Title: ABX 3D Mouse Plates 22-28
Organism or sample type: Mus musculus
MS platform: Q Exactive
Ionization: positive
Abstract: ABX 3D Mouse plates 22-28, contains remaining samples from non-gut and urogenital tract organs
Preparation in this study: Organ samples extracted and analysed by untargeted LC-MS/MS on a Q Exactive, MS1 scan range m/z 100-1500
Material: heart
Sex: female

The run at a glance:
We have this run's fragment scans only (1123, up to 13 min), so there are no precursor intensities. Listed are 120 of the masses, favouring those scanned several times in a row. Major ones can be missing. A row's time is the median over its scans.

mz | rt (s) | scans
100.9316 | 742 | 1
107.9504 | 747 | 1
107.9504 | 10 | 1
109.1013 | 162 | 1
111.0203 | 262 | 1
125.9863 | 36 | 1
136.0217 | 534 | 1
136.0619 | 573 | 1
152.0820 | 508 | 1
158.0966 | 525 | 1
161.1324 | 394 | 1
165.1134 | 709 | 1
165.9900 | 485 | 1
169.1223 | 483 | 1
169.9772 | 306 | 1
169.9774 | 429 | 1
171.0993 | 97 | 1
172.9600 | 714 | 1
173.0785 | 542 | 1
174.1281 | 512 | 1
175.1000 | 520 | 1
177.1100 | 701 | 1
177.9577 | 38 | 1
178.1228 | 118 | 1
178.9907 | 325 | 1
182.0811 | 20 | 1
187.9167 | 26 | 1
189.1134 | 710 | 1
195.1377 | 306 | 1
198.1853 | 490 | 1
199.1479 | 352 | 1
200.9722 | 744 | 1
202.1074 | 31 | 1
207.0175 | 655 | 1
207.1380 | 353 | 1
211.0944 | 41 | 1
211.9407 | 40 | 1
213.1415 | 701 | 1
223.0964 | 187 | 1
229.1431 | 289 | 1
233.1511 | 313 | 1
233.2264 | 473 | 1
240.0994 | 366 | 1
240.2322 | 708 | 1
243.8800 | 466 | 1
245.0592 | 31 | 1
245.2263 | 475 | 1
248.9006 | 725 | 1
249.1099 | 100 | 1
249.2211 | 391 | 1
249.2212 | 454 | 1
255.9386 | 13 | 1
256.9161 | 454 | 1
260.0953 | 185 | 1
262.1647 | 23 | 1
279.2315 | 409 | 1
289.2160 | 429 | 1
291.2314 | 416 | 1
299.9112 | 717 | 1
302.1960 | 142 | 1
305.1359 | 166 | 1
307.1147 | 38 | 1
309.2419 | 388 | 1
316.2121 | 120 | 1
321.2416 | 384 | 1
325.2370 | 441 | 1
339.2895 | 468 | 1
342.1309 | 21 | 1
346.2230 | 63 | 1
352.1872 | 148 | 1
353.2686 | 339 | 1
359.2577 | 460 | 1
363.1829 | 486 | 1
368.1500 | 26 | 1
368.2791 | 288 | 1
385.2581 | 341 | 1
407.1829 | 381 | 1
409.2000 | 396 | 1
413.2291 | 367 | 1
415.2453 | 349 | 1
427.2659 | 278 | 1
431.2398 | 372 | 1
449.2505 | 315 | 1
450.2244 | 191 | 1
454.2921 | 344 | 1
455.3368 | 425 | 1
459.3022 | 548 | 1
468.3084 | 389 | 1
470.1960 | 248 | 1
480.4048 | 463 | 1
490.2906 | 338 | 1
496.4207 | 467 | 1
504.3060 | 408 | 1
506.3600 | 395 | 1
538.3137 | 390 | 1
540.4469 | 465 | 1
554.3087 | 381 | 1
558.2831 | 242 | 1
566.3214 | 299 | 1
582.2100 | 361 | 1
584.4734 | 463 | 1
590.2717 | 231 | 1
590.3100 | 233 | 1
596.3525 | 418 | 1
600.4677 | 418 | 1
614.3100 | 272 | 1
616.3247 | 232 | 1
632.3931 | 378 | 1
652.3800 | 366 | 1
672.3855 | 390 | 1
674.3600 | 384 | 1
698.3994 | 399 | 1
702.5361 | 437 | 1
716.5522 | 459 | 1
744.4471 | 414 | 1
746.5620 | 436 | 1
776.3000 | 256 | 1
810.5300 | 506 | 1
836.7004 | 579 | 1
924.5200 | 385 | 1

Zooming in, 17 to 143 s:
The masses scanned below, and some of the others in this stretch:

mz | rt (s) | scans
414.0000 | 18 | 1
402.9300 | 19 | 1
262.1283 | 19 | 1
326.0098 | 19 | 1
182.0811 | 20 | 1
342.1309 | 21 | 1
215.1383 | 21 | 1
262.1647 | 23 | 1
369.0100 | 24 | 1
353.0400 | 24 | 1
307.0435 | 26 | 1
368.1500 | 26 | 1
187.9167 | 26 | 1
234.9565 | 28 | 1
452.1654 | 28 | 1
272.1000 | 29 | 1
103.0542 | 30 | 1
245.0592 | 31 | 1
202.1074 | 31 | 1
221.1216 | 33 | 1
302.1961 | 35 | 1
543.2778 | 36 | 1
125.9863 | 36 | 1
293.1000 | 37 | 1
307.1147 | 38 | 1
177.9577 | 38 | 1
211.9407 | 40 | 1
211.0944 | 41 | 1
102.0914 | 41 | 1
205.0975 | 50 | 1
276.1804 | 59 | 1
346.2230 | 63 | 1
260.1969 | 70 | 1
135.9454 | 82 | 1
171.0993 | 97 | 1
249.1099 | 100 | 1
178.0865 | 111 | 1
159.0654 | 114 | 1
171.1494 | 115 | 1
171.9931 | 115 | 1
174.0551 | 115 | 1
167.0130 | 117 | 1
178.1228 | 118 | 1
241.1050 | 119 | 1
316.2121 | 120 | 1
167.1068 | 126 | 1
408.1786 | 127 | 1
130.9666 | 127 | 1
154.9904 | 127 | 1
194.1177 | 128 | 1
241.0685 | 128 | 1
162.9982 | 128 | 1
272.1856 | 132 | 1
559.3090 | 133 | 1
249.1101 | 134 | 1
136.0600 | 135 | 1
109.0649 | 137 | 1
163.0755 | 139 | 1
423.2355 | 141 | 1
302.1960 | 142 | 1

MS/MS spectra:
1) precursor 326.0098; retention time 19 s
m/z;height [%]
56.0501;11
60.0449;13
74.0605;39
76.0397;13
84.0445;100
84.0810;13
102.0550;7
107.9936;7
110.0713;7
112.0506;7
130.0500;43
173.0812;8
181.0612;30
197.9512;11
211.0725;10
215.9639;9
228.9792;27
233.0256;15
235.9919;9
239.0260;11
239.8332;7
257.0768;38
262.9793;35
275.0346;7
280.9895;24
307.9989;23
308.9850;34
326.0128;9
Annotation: Losses from the precursor: H2O to 307.9989, CH3NO to 280.9895. Tentative composition C10H11Cl2FN3O4+.
Ranked candidates for C10H10Cl2FN3O4 [M+H]+:
  0.13 NC(CCC(=O)Nc1c(Cl)c(F)[nH]c(=O)c1Cl)C(=O)O (in silico)
  0.87 other

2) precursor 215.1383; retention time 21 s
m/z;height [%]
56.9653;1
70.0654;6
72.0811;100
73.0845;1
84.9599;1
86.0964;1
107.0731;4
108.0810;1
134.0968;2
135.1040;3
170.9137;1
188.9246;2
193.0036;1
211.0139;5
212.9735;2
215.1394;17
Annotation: C10H19N2O3+; most likely C10H18N2O3 as [M+H]+. No structure assigned.
Ranked candidates for C10H18N2O3 [M+H]+:
  0.12 CC(C(=O)N1CCCC1C(=O)O)N(C)C
  0.88 other

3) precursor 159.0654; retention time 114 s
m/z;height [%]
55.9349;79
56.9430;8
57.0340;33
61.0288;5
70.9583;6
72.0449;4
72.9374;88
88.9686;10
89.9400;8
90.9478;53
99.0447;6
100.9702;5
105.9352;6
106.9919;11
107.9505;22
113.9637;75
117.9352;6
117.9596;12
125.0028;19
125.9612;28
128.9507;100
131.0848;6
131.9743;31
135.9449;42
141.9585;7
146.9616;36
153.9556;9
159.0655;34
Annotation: Tentative composition C7H11O4+. This scan alone may not settle the call. Some main peaks are unassigned, so the spectrum may be mixed.

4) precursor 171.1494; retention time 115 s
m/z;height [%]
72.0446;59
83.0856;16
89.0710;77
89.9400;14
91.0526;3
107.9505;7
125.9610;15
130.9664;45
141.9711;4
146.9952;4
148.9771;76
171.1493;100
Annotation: Tentatively 3-Cyclohexyl-1,1-dimethylurea, CN(C)C(=O)NC1CCCCC1 (C9H18N2O, [M+H]+).
Ranked candidates for C9H18N2O [M+H]+:
  0.60 3-Cyclohexyl-1,1-dimethylurea, CN(C)C(=O)NC1CCCCC1
  0.40 other

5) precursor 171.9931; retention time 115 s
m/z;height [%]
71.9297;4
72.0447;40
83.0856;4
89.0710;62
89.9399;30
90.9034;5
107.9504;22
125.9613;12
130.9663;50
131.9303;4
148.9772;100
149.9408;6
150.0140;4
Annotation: Likely inorganic or metal-containing ion.

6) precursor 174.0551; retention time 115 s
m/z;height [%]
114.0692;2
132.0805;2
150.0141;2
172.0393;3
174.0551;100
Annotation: Tentative composition C10H8NO2+.

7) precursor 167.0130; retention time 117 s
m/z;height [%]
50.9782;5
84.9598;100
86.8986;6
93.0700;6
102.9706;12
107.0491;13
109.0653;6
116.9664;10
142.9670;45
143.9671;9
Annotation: Likely inorganic or metal-containing ion. This scan alone may not settle the call.

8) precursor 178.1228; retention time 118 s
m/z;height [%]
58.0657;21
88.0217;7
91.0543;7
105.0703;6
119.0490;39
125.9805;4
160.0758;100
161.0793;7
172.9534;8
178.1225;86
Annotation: Losses from the precursor: C3H9N to 119.0490. Composition C11H16NO+; not identified further. This scan alone may not settle the call.

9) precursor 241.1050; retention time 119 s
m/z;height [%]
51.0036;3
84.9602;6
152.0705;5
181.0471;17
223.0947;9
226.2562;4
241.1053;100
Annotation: Losses from the precursor: H2O to 223.0947. Tentative composition C10H18NaO5+. This scan alone may not settle the call.

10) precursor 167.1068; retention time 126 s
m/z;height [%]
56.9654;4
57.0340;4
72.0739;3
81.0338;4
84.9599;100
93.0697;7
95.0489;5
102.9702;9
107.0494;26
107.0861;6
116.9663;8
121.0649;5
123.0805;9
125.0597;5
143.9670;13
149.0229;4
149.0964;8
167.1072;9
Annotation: Composition C10H15O2+; not identified further. Some main peaks are unassigned, so the spectrum may be mixed.

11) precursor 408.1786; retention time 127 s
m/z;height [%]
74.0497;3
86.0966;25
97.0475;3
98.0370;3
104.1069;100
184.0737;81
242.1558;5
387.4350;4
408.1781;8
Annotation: Fragments with one fitting formula: 104.1069 C5H14NO+, 86.0966 C5H12N+. No formula scored well. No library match.

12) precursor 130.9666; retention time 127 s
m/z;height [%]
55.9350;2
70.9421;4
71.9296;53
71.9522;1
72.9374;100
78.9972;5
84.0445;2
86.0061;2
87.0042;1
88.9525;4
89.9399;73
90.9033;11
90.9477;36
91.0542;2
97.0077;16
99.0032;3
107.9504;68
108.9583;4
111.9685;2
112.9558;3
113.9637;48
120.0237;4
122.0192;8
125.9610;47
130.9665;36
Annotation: Likely inorganic or metal-containing ion.

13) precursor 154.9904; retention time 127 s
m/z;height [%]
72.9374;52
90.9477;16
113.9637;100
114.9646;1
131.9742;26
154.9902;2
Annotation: Likely inorganic or metal-containing ion.

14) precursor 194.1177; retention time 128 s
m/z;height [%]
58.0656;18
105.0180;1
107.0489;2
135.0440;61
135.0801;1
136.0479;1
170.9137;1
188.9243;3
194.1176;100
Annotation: Losses from the precursor: C3H9N to 135.0440. Tentatively (4-carboxyphenyl)methyl-trimethylazanium, C[N+](C)(C)Cc1ccc(C(=O)O)cc1 (C11H16NO2, [M]+).
Ranked candidates for C11H16NO2 [M]+:
  0.58 (4-carboxyphenyl)methyl-trimethylazanium, C[N+](C)(C)Cc1ccc(C(=O)O)cc1
  0.06 (3-carboxyphenyl)methyl-trimethylazanium, C[N+](C)(C)Cc1cccc(C(=O)O)c1
  0.36 other

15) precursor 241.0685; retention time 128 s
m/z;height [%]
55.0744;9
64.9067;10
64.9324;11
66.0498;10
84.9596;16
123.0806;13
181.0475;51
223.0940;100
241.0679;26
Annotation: Losses from the precursor: C2H4O2 to 181.0475. Composition C9H14NaO6+; not identified further. This scan alone may not settle the call.

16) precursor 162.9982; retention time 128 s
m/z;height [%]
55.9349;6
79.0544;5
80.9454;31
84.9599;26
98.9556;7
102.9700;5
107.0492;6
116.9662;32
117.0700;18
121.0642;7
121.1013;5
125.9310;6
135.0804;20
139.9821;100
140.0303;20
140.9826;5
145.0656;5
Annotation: Likely inorganic or metal-containing ion.

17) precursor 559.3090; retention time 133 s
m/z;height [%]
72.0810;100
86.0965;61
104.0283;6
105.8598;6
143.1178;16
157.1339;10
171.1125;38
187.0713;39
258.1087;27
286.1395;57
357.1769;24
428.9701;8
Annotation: C24H43N6O9+; most likely C24H42N6O9 as [M+H]+. No structure assigned.

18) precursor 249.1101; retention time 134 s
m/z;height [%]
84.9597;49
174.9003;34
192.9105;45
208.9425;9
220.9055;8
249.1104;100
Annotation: Likely inorganic or metal-containing ion.

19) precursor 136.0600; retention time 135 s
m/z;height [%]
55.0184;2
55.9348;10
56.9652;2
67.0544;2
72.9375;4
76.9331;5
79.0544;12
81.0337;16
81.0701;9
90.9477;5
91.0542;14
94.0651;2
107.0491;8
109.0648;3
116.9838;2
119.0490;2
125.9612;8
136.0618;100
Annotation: Fragments with one fitting formula: 67.0544 C5H7+. No formula scored well. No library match.

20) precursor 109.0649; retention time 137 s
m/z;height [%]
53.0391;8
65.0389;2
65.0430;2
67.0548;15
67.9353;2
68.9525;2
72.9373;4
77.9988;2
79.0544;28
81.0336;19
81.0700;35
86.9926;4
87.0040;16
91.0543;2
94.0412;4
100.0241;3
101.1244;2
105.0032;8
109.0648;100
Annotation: Losses from the precursor: CO to 81.0700, C2H4 to 81.0336, CH2O to 79.0544, C2H2O to 67.0548. C7H9O+; most likely C7H8O as [M+H]+. No structure assigned.

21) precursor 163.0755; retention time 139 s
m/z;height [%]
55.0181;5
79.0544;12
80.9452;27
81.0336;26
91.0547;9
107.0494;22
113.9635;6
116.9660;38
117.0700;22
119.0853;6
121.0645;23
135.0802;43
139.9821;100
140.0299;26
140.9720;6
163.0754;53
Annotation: Losses from the precursor: CO to 135.0802, C2H2O to 121.0645, CH2O2 to 117.0700. Composition C10H11O2+; not identified further. This scan alone may not settle the call.

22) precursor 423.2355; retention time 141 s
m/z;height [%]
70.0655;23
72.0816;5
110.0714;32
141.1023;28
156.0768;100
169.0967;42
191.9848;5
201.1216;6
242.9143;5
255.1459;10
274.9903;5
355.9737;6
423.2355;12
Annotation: C19H31N6O5+; most likely C19H30N6O5 as [M+H]+. No structure assigned.
Ranked candidates for C19H30N6O5 [M+H]+:
  0.13 CC(NC(=O)C1CCCN1)C(=O)NC(C(=O)NC(Cc1cnc[nH]1)C(=O)O)C(C)C (in silico)
  0.08 CC(N)C(=O)N1CCCC1C(=O)NC(C(=O)NC(Cc1cnc[nH]1)C(=O)O)C(C)C (in silico)
  0.79 other

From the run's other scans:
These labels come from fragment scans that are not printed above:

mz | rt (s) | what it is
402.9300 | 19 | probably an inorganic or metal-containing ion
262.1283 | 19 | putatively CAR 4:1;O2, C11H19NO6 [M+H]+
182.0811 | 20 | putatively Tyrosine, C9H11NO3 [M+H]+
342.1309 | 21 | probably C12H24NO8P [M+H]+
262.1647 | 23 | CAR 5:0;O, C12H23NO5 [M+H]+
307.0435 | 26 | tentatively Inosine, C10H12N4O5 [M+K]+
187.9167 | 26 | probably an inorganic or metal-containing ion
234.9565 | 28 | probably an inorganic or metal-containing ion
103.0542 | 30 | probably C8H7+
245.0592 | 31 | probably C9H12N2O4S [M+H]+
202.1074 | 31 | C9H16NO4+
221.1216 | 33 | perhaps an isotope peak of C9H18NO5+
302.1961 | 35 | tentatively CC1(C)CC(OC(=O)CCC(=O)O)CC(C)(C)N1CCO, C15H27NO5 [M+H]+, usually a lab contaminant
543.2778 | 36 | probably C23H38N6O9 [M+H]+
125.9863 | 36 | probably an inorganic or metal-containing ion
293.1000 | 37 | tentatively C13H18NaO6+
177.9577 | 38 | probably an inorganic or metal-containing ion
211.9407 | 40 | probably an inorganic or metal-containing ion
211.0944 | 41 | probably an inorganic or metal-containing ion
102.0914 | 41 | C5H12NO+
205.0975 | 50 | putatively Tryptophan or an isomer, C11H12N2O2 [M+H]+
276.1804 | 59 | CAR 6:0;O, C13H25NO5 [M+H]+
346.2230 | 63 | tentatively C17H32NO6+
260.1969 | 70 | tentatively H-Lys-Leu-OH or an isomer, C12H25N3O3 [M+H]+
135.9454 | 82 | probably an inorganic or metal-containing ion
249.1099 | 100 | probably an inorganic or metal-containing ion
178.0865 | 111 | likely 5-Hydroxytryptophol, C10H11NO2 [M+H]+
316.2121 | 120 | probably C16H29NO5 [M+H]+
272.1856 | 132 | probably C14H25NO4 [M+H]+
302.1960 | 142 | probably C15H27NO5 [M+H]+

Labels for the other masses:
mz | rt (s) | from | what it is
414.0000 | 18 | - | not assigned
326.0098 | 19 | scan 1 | tentatively C10H11Cl2FN3O4+
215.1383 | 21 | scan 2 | probably C10H18N2O3 [M+H]+
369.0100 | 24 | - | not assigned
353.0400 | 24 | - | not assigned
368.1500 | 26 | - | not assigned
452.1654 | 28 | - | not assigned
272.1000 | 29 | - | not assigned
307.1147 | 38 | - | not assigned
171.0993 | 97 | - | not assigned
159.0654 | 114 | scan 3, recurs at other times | tentatively C7H11O4+ (the spectrum may be mixed) (perhaps background, or a peak's tail)
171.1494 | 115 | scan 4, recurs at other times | tentatively 3-Cyclohexyl-1,1-dimethylurea, C9H18N2O [M+H]+ (perhaps background, or a peak's tail)
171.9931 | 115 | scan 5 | probably an inorganic or metal-containing ion
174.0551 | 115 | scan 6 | tentatively C10H8NO2+
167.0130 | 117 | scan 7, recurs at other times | probably an inorganic or metal-containing ion (perhaps background, or a peak's tail)
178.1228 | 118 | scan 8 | probably C11H16NO+
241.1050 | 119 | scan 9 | tentatively C10H18NaO5+
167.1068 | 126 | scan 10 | probably C10H15O2+ (the spectrum may be mixed)
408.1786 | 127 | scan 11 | not assigned
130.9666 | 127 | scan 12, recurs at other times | probably an inorganic or metal-containing ion (perhaps background, or a peak's tail)
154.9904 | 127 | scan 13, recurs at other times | probably an inorganic or metal-containing ion (perhaps background, or a peak's tail)
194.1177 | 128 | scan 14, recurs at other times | tentatively (4-carboxyphenyl)methyl-trimethylazanium, C11H16NO2 [M]+, usually a lab contaminant (perhaps background, or a peak's tail)
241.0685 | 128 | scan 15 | probably C9H14NaO6+
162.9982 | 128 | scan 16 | probably an inorganic or metal-containing ion
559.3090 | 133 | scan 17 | probably C24H42N6O9 [M+H]+
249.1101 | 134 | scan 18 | probably an inorganic or metal-containing ion
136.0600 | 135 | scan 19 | not assigned
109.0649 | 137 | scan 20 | probably C7H8O [M+H]+
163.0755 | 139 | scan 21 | probably C10H11O2+
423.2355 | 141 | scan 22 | probably C19H30N6O5 [M+H]+